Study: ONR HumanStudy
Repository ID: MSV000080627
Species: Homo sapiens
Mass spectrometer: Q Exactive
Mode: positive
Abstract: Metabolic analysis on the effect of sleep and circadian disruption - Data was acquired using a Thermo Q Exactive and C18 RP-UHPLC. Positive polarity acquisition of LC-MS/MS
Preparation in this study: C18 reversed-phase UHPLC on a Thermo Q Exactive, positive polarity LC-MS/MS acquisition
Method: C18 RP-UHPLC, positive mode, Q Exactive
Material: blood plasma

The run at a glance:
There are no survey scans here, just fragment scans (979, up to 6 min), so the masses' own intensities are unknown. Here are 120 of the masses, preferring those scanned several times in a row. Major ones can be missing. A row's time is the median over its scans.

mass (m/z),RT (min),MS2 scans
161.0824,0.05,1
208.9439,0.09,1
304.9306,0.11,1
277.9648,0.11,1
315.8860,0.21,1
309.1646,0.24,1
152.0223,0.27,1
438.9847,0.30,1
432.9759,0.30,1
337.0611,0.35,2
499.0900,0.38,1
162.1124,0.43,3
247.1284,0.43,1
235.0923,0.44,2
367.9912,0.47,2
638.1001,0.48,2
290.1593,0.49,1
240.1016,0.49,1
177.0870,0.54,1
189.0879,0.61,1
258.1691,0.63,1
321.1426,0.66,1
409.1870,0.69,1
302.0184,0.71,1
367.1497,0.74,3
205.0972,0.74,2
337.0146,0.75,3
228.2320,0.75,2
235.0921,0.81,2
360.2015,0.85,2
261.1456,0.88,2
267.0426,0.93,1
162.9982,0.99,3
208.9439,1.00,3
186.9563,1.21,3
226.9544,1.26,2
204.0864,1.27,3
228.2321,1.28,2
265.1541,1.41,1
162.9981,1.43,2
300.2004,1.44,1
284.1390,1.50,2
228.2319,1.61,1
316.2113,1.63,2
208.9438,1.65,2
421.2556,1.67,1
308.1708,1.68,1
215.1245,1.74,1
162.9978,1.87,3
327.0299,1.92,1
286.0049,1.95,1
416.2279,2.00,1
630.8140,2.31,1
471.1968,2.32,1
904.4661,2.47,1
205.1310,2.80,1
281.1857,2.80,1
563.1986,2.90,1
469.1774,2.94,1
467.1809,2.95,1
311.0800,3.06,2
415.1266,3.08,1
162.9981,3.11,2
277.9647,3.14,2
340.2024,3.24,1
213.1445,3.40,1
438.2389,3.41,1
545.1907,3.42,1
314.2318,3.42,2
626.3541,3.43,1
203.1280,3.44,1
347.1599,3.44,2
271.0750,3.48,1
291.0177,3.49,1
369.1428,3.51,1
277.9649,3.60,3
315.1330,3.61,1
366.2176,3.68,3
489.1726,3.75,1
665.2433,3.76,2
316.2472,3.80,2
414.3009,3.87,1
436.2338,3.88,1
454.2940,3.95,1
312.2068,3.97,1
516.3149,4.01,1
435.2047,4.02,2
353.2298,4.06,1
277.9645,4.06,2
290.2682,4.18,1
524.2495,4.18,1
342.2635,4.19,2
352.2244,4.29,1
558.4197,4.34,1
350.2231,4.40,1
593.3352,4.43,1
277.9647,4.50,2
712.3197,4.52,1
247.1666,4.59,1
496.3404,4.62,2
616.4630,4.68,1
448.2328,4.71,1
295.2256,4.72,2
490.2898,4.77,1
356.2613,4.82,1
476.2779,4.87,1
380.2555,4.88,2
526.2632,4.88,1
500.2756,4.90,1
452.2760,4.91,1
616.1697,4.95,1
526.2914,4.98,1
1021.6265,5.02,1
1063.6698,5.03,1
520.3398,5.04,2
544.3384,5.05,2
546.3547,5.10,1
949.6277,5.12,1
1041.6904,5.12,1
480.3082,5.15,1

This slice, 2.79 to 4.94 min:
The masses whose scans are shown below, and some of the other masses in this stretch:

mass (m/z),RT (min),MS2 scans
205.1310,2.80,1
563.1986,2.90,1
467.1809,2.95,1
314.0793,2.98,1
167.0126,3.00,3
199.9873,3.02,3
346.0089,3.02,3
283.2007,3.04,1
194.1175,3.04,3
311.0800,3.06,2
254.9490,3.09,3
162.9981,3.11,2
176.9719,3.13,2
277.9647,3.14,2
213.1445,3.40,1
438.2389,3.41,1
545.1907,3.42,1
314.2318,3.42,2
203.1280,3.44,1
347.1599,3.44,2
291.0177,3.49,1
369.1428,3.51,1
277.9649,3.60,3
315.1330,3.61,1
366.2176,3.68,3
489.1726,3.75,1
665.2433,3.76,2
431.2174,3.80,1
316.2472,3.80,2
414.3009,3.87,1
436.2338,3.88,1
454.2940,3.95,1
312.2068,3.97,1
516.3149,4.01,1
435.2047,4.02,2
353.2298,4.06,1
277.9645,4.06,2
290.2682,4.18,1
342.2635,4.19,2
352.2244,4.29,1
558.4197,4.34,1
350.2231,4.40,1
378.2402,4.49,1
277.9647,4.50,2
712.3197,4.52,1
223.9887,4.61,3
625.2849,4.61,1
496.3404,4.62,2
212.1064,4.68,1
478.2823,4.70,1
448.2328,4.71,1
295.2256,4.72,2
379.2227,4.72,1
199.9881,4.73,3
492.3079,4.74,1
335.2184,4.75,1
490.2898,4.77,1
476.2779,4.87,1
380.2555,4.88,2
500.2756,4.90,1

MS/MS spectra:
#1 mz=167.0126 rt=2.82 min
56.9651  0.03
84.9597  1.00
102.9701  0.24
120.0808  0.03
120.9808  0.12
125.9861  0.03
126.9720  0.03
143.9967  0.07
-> Reads as inorganic or metal-containing ion.

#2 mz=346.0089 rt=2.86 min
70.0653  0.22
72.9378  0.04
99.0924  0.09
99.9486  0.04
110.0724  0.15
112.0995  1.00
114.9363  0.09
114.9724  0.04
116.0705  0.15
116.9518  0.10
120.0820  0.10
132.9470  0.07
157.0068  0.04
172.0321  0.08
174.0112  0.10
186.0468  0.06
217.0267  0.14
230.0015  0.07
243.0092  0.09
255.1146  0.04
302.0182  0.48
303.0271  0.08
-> Mass differences fit CO2 to 302.0182. Small ions: 116.0705 C5H10NO2+, 99.0924 C5H11N2+, 70.0653 C4H8N+. No formula scored well. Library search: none.

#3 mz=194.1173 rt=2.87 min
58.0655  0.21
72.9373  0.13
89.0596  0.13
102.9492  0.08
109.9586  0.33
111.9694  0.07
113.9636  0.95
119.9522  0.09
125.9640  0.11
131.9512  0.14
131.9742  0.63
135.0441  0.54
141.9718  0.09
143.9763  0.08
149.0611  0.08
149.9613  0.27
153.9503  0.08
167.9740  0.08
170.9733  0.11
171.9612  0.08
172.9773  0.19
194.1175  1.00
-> Ion formula probably C11H16NO2+. Some main peaks are unassigned, so the spectrum may be mixed.

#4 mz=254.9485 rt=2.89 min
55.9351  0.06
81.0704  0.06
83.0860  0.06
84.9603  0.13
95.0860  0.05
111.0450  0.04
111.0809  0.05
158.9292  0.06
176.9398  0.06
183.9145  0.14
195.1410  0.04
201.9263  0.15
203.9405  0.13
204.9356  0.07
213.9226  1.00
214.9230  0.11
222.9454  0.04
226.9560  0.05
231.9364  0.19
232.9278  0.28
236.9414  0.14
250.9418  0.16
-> Reads as inorganic or metal-containing ion.

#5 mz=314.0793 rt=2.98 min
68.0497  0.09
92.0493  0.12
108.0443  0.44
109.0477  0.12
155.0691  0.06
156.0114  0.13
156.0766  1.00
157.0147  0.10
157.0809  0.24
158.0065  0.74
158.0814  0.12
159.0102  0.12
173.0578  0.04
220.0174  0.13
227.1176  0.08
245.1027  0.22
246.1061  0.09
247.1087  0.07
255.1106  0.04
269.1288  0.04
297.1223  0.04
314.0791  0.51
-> Small ions: 92.0493 C6H6N+, 68.0497 C4H6N+. No formula scored well. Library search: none.

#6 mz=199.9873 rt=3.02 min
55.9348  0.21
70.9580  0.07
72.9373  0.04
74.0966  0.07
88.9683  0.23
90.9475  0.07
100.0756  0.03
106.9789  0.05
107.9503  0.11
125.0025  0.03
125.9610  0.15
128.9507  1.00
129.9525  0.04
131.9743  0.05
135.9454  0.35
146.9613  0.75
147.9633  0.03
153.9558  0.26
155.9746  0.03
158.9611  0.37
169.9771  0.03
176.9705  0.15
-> Reads as inorganic or metal-containing ion.

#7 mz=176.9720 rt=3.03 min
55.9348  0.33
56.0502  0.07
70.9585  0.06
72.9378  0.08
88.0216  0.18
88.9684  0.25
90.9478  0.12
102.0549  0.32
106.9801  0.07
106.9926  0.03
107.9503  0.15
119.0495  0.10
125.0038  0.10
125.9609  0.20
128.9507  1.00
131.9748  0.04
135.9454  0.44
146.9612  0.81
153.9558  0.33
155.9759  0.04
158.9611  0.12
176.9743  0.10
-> Reads as inorganic or metal-containing ion.

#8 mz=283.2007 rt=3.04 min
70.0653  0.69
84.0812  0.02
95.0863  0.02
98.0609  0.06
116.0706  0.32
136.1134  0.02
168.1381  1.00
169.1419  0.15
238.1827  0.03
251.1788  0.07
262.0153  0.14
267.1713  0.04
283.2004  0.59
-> Small ions: 116.0706 C5H10NO2+, 98.0609 C5H8NO+, 70.0653 C4H8N+. Tentative formulas, best first: C15H27N2O3+ 0.43. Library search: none.

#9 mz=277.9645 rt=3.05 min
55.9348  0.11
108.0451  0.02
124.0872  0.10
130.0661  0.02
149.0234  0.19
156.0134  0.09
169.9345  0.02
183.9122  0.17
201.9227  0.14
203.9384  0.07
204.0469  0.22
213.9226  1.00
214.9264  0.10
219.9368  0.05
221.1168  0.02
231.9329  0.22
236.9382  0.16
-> Reads as inorganic or metal-containing ion.

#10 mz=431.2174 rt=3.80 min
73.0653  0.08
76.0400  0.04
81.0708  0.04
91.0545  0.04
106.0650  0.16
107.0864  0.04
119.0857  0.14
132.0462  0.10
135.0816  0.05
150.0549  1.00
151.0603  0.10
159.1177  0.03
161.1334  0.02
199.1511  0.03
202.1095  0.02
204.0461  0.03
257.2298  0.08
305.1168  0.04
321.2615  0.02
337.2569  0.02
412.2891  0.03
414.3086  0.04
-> Small ions: 119.0857 C9H11+, 106.0650 C7H8N+, 73.0653 C4H9O+. No formula scored well. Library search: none.

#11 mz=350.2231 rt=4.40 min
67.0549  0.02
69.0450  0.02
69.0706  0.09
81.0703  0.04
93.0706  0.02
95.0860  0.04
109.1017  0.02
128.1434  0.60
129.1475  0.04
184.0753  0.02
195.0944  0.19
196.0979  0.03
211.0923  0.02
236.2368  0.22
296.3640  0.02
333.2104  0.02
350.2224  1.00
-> Small ions: 128.1434 C8H18N+, 95.0860 C7H11+, 81.0703 C6H9+, 69.0706 C5H9+. No formula scored well. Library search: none.

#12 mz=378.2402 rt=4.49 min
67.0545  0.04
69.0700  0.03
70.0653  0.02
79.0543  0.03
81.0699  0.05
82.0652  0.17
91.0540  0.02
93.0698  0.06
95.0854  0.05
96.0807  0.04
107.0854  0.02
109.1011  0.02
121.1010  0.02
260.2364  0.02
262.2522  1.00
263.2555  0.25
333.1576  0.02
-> Ion formula C18H37NO5P+; adduct and structure open.

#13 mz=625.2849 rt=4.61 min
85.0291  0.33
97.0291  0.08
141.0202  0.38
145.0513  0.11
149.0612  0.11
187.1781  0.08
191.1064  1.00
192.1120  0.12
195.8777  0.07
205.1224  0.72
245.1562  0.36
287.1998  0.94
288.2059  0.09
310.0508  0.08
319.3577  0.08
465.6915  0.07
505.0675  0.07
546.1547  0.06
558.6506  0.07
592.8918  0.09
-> Small ions: 97.0291 C5H5O2+, 85.0291 C4H5O2+. No formula scored well. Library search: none.

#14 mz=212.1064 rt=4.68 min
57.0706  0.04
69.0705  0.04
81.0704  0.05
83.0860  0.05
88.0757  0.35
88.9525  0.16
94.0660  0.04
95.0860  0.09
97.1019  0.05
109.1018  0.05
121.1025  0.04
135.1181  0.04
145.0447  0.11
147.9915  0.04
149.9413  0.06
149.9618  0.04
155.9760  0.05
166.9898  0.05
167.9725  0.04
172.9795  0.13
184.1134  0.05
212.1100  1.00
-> Small ions: 109.1018 C8H13+, 97.1019 C7H13+, 95.0860 C7H11+, 94.0660 C6H8N+, 88.0757 C4H10NO+, 83.0860 C6H11+, 81.0704 C6H9+, 69.0705 C5H9+, 57.0706 C4H9+. No formula scored well. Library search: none.

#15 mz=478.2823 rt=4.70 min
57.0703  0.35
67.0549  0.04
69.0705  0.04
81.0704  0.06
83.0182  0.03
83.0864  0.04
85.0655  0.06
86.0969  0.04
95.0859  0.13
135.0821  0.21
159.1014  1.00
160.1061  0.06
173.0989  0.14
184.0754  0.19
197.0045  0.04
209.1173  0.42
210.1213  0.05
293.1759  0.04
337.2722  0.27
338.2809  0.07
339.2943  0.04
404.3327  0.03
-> Ion formula probably C26H40NO7+.
Peak assignments:
337.2722 C21H37O3+
209.1173 C12H17O3+
184.0754 C12H10NO+
159.1014 C8H15O3+
95.0859 C7H11+
85.0655 C5H9O+
83.0864 C6H11+
81.0704 C6H9+
57.0703 C4H9+

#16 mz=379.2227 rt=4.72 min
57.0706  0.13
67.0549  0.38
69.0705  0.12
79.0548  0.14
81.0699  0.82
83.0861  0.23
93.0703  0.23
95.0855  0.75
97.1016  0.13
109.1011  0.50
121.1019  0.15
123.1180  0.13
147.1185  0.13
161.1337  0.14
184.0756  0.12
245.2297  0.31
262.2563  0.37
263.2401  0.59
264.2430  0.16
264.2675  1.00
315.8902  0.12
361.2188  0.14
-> Small ions: 121.1019 C9H13+, 109.1011 C8H13+, 97.1016 C7H13+, 95.0855 C7H11+, 93.0703 C7H9+, 83.0861 C6H11+, 81.0699 C6H9+, 79.0548 C6H7+, 69.0705 C5H9+, 67.0549 C5H7+, 57.0706 C4H9+. Tentative formulas, best first: C21H35N2S2+ 0.09. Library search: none.

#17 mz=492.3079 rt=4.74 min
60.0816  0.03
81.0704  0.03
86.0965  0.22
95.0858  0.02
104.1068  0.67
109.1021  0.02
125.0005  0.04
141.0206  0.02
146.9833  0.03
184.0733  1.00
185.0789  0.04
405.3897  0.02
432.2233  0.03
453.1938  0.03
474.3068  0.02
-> A weak lead: LPC 16:2, C24H46NO7P, [M+H]+.
Peak assignments:
184.0733 C5H15NO4P+
104.1068 C5H14NO+
86.0965 C5H12N+

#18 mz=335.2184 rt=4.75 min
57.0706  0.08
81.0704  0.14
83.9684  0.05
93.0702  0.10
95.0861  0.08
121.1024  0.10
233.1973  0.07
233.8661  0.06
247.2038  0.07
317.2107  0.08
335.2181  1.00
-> Ion formula probably C18H32NaO4+. The call may need more than this one scan.
Peak assignments:
335.2181 C18H32NaO4+ (precursor)
247.2038 C15H28NaO+ (C3H4O3 lost)
95.0861 C7H11+
93.0702 C7H9+
81.0704 C6H9+
57.0706 C4H9+

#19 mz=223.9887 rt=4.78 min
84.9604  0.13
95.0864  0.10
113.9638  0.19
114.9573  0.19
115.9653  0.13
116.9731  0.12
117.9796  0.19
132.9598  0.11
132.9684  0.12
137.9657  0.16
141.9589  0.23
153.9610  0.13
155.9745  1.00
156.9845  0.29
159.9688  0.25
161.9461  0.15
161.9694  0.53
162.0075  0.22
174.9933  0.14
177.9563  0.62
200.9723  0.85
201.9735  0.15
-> Reads as inorganic or metal-containing ion.

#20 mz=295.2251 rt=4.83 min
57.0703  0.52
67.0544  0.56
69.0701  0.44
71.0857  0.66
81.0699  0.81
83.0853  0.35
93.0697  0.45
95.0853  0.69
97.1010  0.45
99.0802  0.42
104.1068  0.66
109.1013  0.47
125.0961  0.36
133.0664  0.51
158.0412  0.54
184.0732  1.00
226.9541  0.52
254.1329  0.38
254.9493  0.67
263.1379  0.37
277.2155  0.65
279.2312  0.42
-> Mass differences fit H2O to 277.2155. Small ions: 109.1013 C8H13+, 104.1068 C5H14NO+, 97.1010 C7H13+, 95.0853 C7H11+, 93.0697 C7H9+, 83.0853 C6H11+, 81.0699 C6H9+, 71.0857 C5H11+, 69.0701 C5H9+, 67.0544 C5H7+, 57.0703 C4H9+. No formula scored well. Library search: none.

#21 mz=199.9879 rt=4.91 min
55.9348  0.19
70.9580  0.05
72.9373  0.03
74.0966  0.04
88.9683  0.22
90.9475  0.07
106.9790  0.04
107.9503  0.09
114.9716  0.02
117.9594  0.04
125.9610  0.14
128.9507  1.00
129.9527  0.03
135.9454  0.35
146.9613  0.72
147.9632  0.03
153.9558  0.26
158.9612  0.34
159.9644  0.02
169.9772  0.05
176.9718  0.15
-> Reads as inorganic or metal-containing ion.

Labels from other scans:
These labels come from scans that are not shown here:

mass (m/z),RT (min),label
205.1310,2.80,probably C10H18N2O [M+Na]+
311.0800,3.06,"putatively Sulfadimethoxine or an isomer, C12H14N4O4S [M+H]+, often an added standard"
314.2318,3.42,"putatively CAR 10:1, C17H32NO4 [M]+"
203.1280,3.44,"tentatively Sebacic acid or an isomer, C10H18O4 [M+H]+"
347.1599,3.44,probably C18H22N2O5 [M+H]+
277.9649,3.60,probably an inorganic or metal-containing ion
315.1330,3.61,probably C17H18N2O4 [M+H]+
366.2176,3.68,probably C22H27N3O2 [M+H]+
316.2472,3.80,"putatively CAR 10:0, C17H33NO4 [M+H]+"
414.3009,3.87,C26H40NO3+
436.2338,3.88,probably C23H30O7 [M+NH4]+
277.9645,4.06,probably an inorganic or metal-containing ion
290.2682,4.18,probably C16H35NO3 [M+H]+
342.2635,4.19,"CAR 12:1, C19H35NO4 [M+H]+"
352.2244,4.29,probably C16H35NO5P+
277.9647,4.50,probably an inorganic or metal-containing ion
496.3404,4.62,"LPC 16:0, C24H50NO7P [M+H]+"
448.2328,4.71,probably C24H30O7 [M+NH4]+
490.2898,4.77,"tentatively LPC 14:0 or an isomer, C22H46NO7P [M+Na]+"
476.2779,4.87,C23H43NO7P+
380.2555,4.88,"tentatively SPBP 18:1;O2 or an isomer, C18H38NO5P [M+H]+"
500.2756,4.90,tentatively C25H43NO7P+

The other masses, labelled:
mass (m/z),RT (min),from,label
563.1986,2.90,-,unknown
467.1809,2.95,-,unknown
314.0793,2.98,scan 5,unknown
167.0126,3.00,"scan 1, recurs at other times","probably an inorganic or metal-containing ion (perhaps background, or a peak's tail)"
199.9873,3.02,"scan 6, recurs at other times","probably an inorganic or metal-containing ion (perhaps background, or a peak's tail)"
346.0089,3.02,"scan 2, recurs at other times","unknown (perhaps background, or a peak's tail)"
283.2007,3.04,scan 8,unknown
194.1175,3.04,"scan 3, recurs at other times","tentatively C11H16NO2+ (the spectrum may be mixed) (perhaps background, or a peak's tail)"
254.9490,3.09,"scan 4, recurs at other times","probably an inorganic or metal-containing ion (perhaps background, or a peak's tail)"
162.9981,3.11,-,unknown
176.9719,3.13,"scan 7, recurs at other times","probably an inorganic or metal-containing ion (perhaps background, or a peak's tail)"
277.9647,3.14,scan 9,probably an inorganic or metal-containing ion
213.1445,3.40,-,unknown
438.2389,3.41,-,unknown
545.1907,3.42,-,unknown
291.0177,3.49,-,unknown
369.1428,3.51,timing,probably [M+Na]+ of the molecule that gives 347.1599 (C18H22N2O5)
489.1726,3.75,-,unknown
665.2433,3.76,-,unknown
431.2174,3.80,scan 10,unknown
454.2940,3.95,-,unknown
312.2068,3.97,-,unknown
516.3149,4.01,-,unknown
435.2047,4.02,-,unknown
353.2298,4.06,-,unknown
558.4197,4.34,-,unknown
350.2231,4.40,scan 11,unknown
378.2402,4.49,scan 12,probably C18H37NO5P+
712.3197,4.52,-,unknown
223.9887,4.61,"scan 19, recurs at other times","probably an inorganic or metal-containing ion (perhaps background, or a peak's tail)"
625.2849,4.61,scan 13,unknown
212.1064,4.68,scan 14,unknown
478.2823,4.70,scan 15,tentatively C26H40NO7+
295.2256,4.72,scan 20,unknown
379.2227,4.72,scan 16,unknown
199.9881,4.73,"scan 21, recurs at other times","probably an inorganic or metal-containing ion (perhaps background, or a peak's tail)"
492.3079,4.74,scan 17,"tentatively LPC 16:2, C24H46NO7P [M+H]+"
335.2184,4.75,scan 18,tentatively C18H32NaO4+

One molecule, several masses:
- At 3.44 min, 2 masses probably come from one molecule, C18H22N2O5: 347.1599 [M+H]+ and 369.1428 [M+Na]+.